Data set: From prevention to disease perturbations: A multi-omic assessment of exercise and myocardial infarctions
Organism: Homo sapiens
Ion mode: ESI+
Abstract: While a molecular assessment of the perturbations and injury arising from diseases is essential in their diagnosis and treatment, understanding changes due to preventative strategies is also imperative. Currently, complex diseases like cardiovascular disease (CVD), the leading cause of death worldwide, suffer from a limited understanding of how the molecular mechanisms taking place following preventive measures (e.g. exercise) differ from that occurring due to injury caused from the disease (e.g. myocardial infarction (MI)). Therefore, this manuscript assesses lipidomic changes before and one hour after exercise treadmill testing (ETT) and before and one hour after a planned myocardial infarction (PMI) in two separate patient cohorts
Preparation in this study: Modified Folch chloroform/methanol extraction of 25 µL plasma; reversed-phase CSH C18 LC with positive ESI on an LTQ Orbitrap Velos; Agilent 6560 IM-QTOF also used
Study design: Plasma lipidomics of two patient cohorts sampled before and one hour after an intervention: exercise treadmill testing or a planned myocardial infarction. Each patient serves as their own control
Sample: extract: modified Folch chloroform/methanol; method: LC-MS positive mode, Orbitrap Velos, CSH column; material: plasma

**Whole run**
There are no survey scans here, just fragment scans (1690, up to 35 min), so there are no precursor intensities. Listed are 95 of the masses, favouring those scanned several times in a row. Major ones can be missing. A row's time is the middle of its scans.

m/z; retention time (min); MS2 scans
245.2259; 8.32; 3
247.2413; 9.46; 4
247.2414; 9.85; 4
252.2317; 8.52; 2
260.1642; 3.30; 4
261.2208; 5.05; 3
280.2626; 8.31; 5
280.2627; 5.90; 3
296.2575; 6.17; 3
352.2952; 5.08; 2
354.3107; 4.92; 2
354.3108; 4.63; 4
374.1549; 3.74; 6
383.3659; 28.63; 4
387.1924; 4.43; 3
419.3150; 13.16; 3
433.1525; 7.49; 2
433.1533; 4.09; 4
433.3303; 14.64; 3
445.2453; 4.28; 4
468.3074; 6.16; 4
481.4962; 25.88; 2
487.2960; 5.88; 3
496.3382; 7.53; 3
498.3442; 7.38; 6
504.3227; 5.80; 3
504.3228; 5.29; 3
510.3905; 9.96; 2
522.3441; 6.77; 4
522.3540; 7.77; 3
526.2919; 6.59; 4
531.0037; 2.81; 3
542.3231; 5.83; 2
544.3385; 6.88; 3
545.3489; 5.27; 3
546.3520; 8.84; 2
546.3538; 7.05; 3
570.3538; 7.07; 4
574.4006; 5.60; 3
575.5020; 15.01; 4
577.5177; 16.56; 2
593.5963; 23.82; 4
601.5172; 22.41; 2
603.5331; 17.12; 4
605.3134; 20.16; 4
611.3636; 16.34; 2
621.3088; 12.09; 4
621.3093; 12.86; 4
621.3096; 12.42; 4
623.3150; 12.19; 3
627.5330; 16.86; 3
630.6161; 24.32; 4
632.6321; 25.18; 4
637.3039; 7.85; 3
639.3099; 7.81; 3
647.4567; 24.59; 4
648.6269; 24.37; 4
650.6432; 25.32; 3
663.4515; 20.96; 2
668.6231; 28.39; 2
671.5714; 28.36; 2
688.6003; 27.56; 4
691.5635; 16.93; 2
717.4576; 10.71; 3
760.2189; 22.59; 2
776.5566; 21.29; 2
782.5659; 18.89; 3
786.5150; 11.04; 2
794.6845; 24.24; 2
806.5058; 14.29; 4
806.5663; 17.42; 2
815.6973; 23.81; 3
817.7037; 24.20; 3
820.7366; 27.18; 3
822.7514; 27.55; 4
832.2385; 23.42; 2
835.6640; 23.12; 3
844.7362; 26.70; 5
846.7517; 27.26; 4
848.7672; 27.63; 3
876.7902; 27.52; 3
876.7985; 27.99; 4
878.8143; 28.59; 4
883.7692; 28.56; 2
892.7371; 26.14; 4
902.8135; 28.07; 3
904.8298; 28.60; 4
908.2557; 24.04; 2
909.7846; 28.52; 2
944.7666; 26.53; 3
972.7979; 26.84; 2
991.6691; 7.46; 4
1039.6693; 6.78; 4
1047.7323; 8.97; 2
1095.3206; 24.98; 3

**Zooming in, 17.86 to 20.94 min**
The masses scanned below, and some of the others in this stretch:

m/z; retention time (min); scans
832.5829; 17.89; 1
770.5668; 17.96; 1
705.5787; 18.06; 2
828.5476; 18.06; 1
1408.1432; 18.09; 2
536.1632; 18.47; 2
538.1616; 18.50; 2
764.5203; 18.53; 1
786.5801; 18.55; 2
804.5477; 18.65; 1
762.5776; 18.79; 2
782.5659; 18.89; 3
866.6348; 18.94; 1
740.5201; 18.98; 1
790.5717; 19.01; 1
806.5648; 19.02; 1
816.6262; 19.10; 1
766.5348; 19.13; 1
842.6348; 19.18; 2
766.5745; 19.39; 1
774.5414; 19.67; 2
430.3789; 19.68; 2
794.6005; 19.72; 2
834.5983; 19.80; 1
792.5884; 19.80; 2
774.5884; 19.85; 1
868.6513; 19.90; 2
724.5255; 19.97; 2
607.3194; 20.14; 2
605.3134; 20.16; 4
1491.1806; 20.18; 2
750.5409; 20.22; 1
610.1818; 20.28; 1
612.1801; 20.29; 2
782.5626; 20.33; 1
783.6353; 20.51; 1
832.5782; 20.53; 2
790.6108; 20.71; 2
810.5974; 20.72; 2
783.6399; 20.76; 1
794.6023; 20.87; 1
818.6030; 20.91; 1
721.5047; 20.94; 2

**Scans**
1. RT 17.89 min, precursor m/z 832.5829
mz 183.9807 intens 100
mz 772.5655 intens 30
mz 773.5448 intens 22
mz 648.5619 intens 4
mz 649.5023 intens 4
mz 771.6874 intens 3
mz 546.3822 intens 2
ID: Tentative composition C48H83NO8P+.

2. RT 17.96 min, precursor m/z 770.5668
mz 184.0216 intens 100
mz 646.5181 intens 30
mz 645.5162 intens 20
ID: Tentative composition C43H81NO8P+.

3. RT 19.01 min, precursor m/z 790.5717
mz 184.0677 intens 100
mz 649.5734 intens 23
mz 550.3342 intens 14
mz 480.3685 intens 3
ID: Tentative composition C46H81NO7P+. A better scan would help confirm this. Some main peaks are unassigned, so the spectrum may be mixed.

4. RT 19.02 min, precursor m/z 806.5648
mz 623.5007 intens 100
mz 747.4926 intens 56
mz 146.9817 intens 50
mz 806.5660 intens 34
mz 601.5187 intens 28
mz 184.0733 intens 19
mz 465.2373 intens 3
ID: Likely the lipid PC 36:3 (C44H82NO8P, [M+Na]+). Estimated probability 0.84.
Peak assignments: m/z 806.5660 precursor; m/z 747.4926 C41H73NaO8P+; m/z 601.5187 C39H69O4+; m/z 146.9817 C2H5NaO4P+

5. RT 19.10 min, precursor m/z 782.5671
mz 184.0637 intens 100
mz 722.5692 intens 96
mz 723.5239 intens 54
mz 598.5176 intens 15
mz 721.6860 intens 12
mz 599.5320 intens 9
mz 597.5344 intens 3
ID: Likely the lipid PC 36:4 (C44H80NO8P, [M+H]+).

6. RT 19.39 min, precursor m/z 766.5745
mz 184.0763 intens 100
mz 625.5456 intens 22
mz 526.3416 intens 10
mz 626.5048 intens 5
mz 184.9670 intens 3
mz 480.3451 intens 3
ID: Tentative composition C44H81NO7P+. A better scan would help confirm this. Estimated probability 0.75.
Peak assignments: m/z 526.3416 C29H51O6P+•; m/z 184.0763 C12H10NO+

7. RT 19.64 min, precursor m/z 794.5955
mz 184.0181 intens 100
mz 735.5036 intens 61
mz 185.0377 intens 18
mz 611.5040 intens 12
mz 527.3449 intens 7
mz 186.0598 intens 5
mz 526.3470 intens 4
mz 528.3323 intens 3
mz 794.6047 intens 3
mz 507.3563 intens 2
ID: Tentative composition C46H83NO7P+. The selected precursor is its M+2 isotope peak.

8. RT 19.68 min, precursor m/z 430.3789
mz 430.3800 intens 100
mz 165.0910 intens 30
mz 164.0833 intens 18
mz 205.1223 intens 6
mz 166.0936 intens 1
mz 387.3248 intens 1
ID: Small ions: 165.0910 C10H13O2+. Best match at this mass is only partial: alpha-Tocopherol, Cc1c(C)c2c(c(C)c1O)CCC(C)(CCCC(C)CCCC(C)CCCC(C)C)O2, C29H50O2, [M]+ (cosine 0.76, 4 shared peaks).

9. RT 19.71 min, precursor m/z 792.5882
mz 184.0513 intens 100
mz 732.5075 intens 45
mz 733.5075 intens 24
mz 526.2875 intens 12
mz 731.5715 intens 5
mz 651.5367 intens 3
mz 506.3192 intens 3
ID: A weak lead: PC 38:4, C46H84NO8P, [M+H-H2O]+. Estimated probability 0.68.
Peak assignments: m/z 732.5075 C43H73O7P+•; m/z 731.5715 C45H80O5P+

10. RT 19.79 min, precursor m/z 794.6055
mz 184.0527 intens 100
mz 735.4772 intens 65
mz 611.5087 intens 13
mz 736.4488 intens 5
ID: C46H85NO7P+; most likely C46H84NO7P as [M+H]+. No structure assigned. Estimated probability 0.86. Likely class: Glycerophospholipids. A better scan would help confirm this.

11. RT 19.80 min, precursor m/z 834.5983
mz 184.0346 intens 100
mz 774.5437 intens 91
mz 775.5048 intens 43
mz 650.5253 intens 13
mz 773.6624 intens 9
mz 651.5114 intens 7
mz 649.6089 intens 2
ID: Tentative composition C48H85NO8P+. A better scan would help confirm this.

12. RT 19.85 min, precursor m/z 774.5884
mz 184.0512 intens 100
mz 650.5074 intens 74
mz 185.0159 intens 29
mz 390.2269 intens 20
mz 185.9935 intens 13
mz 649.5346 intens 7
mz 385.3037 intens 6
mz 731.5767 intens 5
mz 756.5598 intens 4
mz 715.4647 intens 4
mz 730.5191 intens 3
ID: Tentative composition C46H80NO8+.
Peak assignments: m/z 390.2269 C22H32NO5+; m/z 184.0512 C12H8O2+•

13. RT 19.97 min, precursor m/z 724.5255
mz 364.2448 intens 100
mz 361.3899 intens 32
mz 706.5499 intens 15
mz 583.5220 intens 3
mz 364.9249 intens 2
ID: Tentative composition C41H75NO7P+.

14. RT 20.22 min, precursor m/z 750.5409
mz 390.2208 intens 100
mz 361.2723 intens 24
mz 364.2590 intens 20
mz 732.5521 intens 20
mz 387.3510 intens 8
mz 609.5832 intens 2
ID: Tentative composition C43H77NO7P+.

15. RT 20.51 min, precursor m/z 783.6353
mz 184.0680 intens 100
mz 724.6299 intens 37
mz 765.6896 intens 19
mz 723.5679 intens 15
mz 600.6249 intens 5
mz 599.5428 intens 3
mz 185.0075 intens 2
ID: Composition C45H88N2O6P+; not identified further.

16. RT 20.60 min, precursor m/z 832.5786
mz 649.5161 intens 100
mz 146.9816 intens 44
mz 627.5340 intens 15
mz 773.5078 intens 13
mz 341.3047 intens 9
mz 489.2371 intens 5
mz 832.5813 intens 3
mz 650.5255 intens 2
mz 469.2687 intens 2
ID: A weak lead: PC 38:4, C46H84NO8P, [M+Na]+. Estimated probability 0.50.
Peak assignments: m/z 832.5813 precursor; m/z 773.5078 C43H75NaO8P+; m/z 489.2371 C25H39NaO6P+; m/z 341.3047 C21H41O3+; m/z 146.9816 C2H5NaO4P+

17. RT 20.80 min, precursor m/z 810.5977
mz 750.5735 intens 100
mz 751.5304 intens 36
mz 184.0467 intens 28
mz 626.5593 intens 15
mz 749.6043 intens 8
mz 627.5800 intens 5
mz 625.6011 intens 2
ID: Tentative composition C46H85NO8P+. A better scan would help confirm this.

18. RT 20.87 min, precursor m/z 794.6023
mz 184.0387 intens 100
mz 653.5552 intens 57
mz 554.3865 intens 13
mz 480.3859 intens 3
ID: A weak lead: PC 38:3, C46H86NO8P, [M+H-H2O]+. A better scan would help confirm this. Estimated probability 0.67.
Peak assignments: m/z 184.0387 C11H6NO2+

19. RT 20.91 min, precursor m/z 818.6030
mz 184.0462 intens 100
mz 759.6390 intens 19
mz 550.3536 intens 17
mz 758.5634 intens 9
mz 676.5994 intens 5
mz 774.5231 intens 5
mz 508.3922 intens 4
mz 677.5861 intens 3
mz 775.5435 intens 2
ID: Tentative composition C48H85NO7P+. A better scan would help confirm this.

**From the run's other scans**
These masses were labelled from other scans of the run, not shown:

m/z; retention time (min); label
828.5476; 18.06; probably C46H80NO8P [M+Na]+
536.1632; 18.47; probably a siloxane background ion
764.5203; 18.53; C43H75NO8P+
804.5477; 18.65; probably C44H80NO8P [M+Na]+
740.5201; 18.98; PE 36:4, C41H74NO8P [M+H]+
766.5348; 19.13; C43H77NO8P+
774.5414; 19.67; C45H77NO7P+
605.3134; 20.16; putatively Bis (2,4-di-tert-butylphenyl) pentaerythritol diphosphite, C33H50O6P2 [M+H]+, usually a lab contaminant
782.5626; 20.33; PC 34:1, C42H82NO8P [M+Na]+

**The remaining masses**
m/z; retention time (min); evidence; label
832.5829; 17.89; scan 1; tentatively C48H83NO8P+
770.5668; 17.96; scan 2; tentatively C43H81NO8P+
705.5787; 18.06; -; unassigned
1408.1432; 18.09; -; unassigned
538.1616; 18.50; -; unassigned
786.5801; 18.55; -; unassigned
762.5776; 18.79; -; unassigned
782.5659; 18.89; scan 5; likely PC 36:4, C44H80NO8P [M+H]+
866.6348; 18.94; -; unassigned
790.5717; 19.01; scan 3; tentatively C46H81NO7P+ (the spectrum may be mixed)
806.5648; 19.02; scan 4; likely PC 36:3, C44H82NO8P [M+Na]+
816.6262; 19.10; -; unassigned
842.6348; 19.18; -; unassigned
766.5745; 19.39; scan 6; tentatively C44H81NO7P+
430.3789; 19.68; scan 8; unassigned
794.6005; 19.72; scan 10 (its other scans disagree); probably C46H84NO7P [M+H]+
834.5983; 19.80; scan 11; tentatively C48H85NO8P+
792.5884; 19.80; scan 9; tentatively PC 38:4, C46H84NO8P [M+H-H2O]+
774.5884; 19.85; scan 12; tentatively C46H80NO8+
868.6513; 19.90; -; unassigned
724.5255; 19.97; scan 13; tentatively C41H75NO7P+
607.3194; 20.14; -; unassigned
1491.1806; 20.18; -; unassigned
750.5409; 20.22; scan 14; tentatively C43H77NO7P+
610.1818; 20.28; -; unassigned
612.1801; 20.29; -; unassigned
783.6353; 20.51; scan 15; probably C45H88N2O6P+
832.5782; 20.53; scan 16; tentatively PC 38:4, C46H84NO8P [M+Na]+
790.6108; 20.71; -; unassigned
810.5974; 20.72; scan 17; tentatively C46H85NO8P+
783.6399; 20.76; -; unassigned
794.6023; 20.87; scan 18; tentatively PC 38:3, C46H86NO8P [M+H-H2O]+
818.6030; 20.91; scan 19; tentatively C48H85NO7P+
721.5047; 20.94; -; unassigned